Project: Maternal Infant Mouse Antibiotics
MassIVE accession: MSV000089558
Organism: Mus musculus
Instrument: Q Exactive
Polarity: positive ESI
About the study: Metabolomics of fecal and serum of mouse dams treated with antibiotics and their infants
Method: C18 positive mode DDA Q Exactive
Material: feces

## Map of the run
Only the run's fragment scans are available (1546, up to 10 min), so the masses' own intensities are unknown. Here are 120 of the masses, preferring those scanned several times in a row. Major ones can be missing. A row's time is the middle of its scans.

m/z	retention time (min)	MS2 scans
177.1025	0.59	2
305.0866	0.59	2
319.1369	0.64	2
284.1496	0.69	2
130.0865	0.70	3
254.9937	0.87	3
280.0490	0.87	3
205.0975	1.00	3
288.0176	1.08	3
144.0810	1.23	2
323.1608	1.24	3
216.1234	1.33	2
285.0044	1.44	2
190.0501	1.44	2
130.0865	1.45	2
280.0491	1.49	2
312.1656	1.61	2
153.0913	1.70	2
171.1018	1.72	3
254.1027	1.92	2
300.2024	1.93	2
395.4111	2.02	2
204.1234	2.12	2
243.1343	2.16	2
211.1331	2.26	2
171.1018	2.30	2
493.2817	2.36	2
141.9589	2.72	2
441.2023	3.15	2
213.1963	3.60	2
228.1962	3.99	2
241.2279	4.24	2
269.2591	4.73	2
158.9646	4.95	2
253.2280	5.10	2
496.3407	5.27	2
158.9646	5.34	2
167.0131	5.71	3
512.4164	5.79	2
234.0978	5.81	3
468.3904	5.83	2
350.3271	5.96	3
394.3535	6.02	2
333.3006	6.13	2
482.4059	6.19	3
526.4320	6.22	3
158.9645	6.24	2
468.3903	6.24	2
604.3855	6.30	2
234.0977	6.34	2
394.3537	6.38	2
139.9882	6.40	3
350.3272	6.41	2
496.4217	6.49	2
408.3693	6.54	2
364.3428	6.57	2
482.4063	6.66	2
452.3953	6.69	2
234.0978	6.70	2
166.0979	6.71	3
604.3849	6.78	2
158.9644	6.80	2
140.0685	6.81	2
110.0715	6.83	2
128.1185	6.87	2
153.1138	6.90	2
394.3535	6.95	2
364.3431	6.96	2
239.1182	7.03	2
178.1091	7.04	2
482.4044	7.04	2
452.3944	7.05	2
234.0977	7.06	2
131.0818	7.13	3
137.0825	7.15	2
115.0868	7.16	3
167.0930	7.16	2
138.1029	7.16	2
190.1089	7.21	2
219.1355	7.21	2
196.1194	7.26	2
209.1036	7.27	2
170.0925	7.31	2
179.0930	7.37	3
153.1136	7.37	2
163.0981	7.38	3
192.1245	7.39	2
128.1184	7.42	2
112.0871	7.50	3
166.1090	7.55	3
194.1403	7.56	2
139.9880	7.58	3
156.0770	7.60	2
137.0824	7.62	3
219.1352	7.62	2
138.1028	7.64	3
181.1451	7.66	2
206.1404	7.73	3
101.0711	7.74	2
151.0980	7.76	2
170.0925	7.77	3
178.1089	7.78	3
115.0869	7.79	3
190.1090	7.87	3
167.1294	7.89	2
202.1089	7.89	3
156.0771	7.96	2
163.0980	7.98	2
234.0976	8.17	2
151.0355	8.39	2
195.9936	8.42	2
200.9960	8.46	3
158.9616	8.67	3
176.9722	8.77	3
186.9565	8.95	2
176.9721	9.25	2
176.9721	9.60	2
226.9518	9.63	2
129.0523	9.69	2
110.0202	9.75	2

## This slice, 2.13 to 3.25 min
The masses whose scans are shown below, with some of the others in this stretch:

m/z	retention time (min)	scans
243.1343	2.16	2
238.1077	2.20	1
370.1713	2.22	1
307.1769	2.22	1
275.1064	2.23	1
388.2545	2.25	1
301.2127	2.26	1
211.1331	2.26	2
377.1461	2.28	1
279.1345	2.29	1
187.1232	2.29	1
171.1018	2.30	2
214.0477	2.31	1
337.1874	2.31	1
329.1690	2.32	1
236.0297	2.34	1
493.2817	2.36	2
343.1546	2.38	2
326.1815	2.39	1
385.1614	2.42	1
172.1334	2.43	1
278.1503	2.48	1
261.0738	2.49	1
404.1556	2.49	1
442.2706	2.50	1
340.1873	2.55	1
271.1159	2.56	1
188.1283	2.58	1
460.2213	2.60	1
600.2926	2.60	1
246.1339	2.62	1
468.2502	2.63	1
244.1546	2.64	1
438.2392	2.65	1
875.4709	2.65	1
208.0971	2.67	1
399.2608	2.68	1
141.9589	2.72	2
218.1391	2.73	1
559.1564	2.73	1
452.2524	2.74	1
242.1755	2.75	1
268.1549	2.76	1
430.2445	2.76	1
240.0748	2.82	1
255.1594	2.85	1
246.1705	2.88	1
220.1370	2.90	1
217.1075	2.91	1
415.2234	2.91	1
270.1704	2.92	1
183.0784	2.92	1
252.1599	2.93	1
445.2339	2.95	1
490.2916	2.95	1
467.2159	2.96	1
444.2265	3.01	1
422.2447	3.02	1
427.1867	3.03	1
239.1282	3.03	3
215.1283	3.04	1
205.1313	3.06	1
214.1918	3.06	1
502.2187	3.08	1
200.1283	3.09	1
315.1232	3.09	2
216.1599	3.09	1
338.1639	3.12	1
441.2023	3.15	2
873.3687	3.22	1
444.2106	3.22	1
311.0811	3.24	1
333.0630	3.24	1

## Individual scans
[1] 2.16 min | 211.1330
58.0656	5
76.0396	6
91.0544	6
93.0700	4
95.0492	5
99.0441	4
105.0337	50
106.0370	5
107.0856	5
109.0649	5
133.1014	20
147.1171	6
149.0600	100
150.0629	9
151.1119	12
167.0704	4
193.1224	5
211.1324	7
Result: Losses from the precursor: C2H4O2 to 151.1119. Tentatively Jasmonic acid, CCC=CCC1C(=O)CCC1CC(=O)O (C12H18O3, [M+H]+).
Chance of each structure for C12H18O3 [M+H]+: Jasmonic acid, CCC=CCC1C(=O)CCC1CC(=O)O, p=0.51; none of these, p=0.49

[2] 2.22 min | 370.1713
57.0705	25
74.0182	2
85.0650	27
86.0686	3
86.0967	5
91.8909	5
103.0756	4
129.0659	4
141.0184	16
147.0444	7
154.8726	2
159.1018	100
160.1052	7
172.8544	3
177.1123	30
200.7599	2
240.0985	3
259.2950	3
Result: C14H28NO10+; most likely C14H24O10 as [M+NH4]+. No structure assigned.

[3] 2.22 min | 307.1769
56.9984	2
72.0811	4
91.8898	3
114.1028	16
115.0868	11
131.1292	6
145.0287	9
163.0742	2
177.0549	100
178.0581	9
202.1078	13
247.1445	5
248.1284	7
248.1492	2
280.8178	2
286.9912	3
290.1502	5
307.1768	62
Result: [M+H]+ of C15H22N4O3, probably Feruloyl agmatine, COc1cc(C=CC(=O)NCCCCNC(=N)N)ccc1O. Class: Cinnamic acids and derivatives.
Chance of each structure for C15H22N4O3 [M+H]+: Feruloyl agmatine, COc1cc(C=CC(=O)NCCCCNC(=N)N)ccc1O, p=0.75; none of these, p=0.25

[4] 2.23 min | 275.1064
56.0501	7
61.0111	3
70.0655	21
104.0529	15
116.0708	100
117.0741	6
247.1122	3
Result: C11H19N2O4S+; most likely C11H18N2O4S as [M+H]+. No structure assigned. Class: Carboxylic acids and derivatives.
Chance of each structure for C11H18N2O4S [M+H]+: CSCCC(NC=O)C(=O)N1CCCC1C(=O)O (in silico), p=0.23; none of these, p=0.77

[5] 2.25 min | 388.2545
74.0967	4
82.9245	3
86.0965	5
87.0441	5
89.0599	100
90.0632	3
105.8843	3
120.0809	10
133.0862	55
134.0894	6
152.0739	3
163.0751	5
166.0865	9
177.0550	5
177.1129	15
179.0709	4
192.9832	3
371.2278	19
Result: Losses from the precursor: NH3 to 371.2278. [M+NH4]+ of C16H34O9, probably Octaethylene glycol, OCCOCCOCCOCCOCCOCCOCCOCCO. Class: Organooxygen compounds.
Chance of each structure for C16H34O9 [M+NH4]+: Octaethylene glycol, OCCOCCOCCOCCOCCOCCOCCOCCO, p=0.87; none of these, p=0.13

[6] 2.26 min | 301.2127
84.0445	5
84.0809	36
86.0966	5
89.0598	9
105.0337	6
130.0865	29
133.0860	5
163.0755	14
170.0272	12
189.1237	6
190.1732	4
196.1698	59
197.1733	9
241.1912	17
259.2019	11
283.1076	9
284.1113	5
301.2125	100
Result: C15H29N2O4+; most likely C15H28N2O4 as [M+H]+. No structure assigned. Class: Carboxylic acids and derivatives.
Chance of each structure for C15H28N2O4 [M+H]+: CCCCCCC(=O)NCCCCC(NC(C)=O)C(=O)O (in silico), p=0.15; CC(=O)CCCCCNCCCCC(NC(C)=O)C(=O)O (in silico), p=0.03; none of these, p=0.82

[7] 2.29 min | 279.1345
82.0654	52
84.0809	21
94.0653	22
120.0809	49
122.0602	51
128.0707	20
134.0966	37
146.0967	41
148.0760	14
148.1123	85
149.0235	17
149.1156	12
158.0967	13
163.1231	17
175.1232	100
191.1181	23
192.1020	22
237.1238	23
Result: Losses from the precursor: C2H2O to 237.1238. Tentative composition C14H19N2O4+.

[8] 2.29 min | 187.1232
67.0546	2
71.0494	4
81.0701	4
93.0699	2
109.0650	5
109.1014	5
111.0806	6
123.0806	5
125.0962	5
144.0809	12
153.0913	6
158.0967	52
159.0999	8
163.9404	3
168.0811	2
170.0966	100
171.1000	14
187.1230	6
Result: C12H15N2+; most likely C12H14N2 as [M+H]+. No structure assigned.

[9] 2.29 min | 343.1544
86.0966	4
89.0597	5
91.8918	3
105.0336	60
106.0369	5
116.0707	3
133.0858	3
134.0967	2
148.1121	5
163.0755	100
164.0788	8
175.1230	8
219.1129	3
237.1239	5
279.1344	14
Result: [M+H]+ of C20H22O5; a weak lead is Di(propylene glycol) dibenzoate, CC(COCC(C)OC(=O)c1ccccc1)OC(=O)c1ccccc1 or something close to it. A better scan would help confirm this.
Chance of each structure for C20H22O5 [M+H]+: Di(propylene glycol) dibenzoate, CC(COCC(C)OC(=O)c1ccccc1)OC(=O)c1ccccc1, p=0.39; 2-(2-benzoyloxypropoxy)propyl benzoate, CC(COC(=O)c1ccccc1)OCC(C)OC(=O)c1ccccc1, p=0.24; 3-(3-benzoyloxypropoxy)propyl benzoate, O=C(OCCCOCCCOC(=O)c1ccccc1)c1ccccc1, p=0.09; none of these, p=0.28

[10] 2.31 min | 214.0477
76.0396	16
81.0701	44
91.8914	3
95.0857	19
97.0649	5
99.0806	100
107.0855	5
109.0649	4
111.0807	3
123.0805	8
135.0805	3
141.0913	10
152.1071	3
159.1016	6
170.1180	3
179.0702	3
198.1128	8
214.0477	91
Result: Tentative composition C10H9NNaO3+. This ion alone may not settle the call.

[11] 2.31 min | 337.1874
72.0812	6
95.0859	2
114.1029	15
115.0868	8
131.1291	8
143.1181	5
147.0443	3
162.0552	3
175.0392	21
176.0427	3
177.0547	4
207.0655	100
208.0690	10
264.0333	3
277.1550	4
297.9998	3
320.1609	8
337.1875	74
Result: Likely Sinapoylagmatine, COc1cc(C=CC(=O)NCCCCN=C(N)N)cc(OC)c1O or a close isomer (C16H24N4O4, [M+H]+). Class: Cinnamic acids and derivatives.
Chance of each structure for C16H24N4O4 [M+H]+: Sinapoylagmatine, COc1cc(C=CC(=O)NCCCCN=C(N)N)cc(OC)c1O, p=0.33; none of these, p=0.67

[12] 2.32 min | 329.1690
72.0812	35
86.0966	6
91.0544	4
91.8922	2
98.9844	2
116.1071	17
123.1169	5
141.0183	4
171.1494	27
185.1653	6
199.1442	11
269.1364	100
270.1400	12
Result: Small ions: 171.1494 C9H19N2O+, 116.1071 C6H14NO+, 86.0966 C5H12N+, 72.0812 C4H10N+. Ranked ion formulas (unconfirmed): C19H25N2OS+, score 0.45.

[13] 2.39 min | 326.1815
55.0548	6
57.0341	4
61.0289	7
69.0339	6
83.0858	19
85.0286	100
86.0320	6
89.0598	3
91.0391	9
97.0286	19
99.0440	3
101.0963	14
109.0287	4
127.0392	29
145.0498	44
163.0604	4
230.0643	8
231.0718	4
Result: C13H28NO8+; most likely C13H24O8 as [M+NH4]+. No structure assigned. Class: Fatty Acyls.

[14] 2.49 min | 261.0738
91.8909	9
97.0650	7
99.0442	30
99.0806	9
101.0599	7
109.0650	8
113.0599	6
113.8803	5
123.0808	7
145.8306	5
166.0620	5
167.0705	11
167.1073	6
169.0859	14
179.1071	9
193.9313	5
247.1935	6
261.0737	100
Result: Small ions: 167.0705 C9H11O3+, 109.0650 C7H9O+, 99.0806 C6H11O+, 99.0442 C5H7O2+, 97.0650 C6H9O+. Ranked ion formulas (unconfirmed): C12H14NaO5+, score 0.08.

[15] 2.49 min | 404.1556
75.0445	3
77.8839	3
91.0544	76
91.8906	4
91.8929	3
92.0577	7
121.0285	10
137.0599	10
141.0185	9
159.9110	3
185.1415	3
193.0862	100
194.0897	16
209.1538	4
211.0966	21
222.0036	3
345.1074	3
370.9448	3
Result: C17H26NO10+; most likely C17H22O10 as [M+NH4]+. No structure assigned. Class: Organooxygen compounds.
Chance of each structure for C17H22O10 [M+NH4]+: O=C(Cc1ccccc1)OCC(CO)OC1OC(C(=O)O)C(O)C(O)C1O (in silico), p=0.07; O=C(Cc1ccccc1)OCC(O)COC1OC(C(=O)O)C(O)C(O)C1O (in silico), p=0.04; none of these, p=0.89

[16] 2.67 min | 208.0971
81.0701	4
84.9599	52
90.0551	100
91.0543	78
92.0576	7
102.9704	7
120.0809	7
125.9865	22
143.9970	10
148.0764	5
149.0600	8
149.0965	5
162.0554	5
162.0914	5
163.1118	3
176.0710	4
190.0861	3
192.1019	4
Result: C11H14NO3+; most likely C11H13NO3 as [M+H]+. No structure assigned.
Chance of each structure for C11H13NO3 [M+H]+: phenylacetylalanine, CC(NC(=O)Cc1ccccc1)C(=O)O, p=0.29; none of these, p=0.71

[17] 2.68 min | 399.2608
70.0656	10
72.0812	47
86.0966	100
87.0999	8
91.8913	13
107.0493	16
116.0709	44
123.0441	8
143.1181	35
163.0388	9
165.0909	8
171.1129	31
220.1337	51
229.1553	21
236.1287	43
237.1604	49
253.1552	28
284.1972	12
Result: C19H35N4O5+; most likely C19H34N4O5 as [M+H]+. No structure assigned.

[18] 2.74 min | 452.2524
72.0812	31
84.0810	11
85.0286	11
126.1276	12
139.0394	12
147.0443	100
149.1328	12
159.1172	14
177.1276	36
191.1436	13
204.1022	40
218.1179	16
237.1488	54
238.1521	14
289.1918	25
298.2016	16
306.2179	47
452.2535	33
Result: Small ions: 159.1172 C12H15+, 149.1328 C11H17+, 139.0394 C7H7O3+, 126.1276 C8H16N+, 72.0812 C4H10N+.

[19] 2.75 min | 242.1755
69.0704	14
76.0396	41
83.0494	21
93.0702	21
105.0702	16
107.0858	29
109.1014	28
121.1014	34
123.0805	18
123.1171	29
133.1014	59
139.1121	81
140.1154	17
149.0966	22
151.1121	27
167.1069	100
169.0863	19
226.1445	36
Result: Losses from the precursor: C3H9NO2 to 151.1121. Tentative composition C13H24NO3+. This ion alone may not settle the call.

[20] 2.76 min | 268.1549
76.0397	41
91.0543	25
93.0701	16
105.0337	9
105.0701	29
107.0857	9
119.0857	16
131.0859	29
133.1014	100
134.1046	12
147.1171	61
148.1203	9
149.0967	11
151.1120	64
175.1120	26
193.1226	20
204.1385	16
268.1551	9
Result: C14H22NO4+; most likely C14H21NO4 as [M+H]+. No structure assigned. Class: Carboxylic acids and derivatives.
Chance of each structure for C14H21NO4 [M+H]+: CCC=CCC1C(=O)CCC1CC(=O)NCC(=O)O (in silico), p=0.20; none of these, p=0.80

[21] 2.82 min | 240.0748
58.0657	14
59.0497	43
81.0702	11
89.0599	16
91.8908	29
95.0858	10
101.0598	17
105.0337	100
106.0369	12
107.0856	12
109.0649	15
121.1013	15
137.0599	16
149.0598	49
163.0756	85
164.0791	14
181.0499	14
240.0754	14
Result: Small ions: 137.0599 C8H9O2+, 109.0649 C7H9O+, 101.0598 C5H9O2+, 89.0599 C4H9O2+, 58.0657 C3H8N+.

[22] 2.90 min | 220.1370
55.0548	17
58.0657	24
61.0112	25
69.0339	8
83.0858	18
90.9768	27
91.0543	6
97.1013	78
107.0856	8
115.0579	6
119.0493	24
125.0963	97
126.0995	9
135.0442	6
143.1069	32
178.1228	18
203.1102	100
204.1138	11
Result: Composition C10H22NO2S+; not identified further. Class: Lactones.

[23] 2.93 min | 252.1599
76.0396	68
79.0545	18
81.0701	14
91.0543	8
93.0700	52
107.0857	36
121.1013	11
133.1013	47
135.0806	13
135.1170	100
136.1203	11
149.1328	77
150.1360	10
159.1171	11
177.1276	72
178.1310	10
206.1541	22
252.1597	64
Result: Composition C14H22NO3+; not identified further. Class: Carboxylic acids and derivatives.

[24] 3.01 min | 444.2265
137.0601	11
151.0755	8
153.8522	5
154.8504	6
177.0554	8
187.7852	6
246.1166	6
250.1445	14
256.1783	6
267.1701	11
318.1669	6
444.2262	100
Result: C25H31N3NaO3+; most likely C25H31N3O3 as [M+Na]+. No structure assigned. This ion alone may not settle the call.

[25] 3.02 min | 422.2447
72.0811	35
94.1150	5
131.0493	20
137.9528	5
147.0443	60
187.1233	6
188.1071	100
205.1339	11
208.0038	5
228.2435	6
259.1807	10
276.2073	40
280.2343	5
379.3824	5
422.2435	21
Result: Appears at about the same time as scan 24, and together they fit one molecule, C25H31N3O3, as [M+Na]+ there and [M+H]+ here. So this ion is probably C25H32N3O3+.

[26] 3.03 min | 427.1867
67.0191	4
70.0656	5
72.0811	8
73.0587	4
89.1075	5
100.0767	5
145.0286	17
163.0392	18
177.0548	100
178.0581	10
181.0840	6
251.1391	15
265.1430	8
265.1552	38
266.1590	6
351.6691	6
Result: C23H27N2O6+; most likely C23H26N2O6 as [M+H]+. No structure assigned. Class: Phenols.
Chance of each structure for C23H26N2O6 [M+H]+: COc1cc(C=CC(=O)NCCCCNC(=O)C=Cc2ccc(O)c(O)c2)ccc1O (in silico), p=0.20; none of these, p=0.80

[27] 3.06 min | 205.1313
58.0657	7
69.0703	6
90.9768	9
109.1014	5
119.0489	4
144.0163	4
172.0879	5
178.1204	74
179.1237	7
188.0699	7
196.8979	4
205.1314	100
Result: Composition C10H18N2NaO+; not identified further.

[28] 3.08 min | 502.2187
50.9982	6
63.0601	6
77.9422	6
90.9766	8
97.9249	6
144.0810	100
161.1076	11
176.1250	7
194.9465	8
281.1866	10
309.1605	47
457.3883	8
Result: Small ions: 161.1076 C10H13N2+, 144.0810 C10H10N+.

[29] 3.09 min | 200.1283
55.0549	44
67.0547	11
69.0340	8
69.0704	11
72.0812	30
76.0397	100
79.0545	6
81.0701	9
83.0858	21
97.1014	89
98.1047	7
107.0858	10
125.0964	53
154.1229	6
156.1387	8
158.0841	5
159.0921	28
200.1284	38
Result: Composition C10H18NO3+; not identified further. Class: Carboxylic acids and derivatives.

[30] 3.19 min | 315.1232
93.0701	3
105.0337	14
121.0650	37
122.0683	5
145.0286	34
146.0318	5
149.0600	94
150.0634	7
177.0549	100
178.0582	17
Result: [M+H]+ of C18H18O5; a weak lead is p-Hydroxyphenethyl trans-ferulate, COc1cc(C=CC(=O)OCCc2ccc(O)cc2)ccc1O or something close to it.

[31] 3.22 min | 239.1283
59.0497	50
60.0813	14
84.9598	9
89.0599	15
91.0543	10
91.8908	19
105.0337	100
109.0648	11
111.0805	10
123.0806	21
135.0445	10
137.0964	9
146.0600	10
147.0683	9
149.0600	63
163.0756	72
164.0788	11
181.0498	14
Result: Tentative composition C13H19O4+.

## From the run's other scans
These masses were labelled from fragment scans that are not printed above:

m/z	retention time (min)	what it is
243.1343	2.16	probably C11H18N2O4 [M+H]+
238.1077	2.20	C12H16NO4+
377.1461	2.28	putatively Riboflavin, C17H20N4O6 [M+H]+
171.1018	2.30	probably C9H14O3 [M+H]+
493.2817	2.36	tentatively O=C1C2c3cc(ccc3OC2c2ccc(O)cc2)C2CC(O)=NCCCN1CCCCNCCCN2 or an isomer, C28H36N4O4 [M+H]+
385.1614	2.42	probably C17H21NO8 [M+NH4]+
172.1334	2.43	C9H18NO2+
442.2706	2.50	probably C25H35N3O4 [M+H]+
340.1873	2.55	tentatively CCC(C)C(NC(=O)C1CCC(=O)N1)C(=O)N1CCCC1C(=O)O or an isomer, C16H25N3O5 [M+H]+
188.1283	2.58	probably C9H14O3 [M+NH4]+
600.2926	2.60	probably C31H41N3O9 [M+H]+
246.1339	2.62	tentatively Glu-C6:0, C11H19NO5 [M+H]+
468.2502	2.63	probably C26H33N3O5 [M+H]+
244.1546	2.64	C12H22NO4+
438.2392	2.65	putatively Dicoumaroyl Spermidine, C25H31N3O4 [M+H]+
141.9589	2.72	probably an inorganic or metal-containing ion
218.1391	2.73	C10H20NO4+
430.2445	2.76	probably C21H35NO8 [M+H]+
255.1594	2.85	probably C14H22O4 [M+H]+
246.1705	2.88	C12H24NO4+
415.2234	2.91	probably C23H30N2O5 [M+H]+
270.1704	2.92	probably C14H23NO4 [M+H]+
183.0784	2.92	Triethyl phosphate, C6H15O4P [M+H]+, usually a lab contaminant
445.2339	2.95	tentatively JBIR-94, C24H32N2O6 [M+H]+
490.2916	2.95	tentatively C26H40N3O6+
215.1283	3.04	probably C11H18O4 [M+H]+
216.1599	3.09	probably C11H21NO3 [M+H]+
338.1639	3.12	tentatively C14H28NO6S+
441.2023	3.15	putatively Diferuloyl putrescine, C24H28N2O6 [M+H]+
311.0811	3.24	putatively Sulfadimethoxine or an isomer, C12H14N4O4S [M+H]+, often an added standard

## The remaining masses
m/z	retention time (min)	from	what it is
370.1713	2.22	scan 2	probably C14H24O10 [M+NH4]+
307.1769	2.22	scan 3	likely Feruloyl agmatine, C15H22N4O3 [M+H]+
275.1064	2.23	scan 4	probably C11H18N2O4S [M+H]+
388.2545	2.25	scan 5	likely Octaethylene glycol, C16H34O9 [M+NH4]+, usually a lab contaminant
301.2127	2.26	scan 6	probably C15H28N2O4 [M+H]+
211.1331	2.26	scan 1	tentatively Jasmonic acid, C12H18O3 [M+H]+
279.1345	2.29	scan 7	tentatively C14H19N2O4+
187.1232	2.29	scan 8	probably C12H14N2 [M+H]+
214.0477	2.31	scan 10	tentatively C10H9NNaO3+
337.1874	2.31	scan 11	likely Sinapoylagmatine or an isomer, C16H24N4O4 [M+H]+
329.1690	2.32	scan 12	unknown
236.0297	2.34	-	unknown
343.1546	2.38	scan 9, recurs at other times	tentatively Di(propylene glycol) dibenzoate or an isomer, C20H22O5 [M+H]+, usually a lab contaminant (perhaps background, or a peak's tail)
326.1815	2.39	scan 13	probably C13H24O8 [M+NH4]+
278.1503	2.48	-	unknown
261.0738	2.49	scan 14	unknown
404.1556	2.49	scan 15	probably C17H22O10 [M+NH4]+
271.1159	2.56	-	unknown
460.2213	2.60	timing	probably [M+Na]+ of the molecule that gives 438.2392 (putatively Dicoumaroyl Spermidine)
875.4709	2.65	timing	probably [2M+H]+ of the molecule that gives 438.2392 (putatively Dicoumaroyl Spermidine)
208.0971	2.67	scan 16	probably C11H13NO3 [M+H]+
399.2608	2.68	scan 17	probably C19H34N4O5 [M+H]+
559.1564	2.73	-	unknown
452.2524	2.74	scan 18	unknown
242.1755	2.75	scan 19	tentatively C13H24NO3+
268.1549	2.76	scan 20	probably C14H21NO4 [M+H]+
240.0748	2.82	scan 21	unknown
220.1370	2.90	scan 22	C10H22NO2S+
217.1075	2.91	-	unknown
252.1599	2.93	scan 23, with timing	probably [M+H-H2O]+ of the molecule that gives 270.1704 (C14H23NO4)
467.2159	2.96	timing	probably [M+Na]+ of the molecule that gives 445.2339 (tentatively JBIR-94)
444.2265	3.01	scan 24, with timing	probably [M+Na]+ of the molecule that gives 422.2447 (C25H31N3O3)
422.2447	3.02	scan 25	probably C25H31N3O3 [M+H]+
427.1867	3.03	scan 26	probably C23H26N2O6 [M+H]+
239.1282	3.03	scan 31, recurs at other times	tentatively C13H19O4+ (perhaps background, or a peak's tail)
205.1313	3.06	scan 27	C10H18N2NaO+
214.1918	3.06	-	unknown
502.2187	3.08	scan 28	unknown
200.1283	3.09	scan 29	C10H18NO3+
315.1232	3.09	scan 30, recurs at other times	tentatively p-Hydroxyphenethyl trans-ferulate or an isomer, C18H18O5 [M+H]+ (perhaps background, or a peak's tail)
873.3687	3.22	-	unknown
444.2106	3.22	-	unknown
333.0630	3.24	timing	probably [M+Na]+ of the molecule that gives 311.0811 (putatively Sulfadimethoxine or an isomer), often an added standard

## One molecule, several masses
- At 2.65 min, 3 masses probably come from one molecule, putatively Dicoumaroyl Spermidine (C25H31N3O4): 438.2392 [M+H]+, 460.2213 [M+Na]+ and 875.4709 [2M+H]+.
- At 2.92 min, 2 masses probably come from one molecule, C14H23NO4: 270.1704 [M+H]+ and 252.1599 [M+H-H2O]+.
- At 2.95 min, 2 masses probably come from one molecule, tentatively JBIR-94 (C24H32N2O6): 445.2339 [M+H]+ and 467.2159 [M+Na]+.
- At 3.02 min, 2 masses probably come from one molecule, C25H31N3O3: 422.2447 [M+H]+ and 444.2265 [M+Na]+.
- At 3.24 min, 2 masses probably come from one molecule, putatively Sulfadimethoxine or an isomer (C12H14N4O4S), often an added standard: 311.0811 [M+H]+ and 333.0630 [M+Na]+.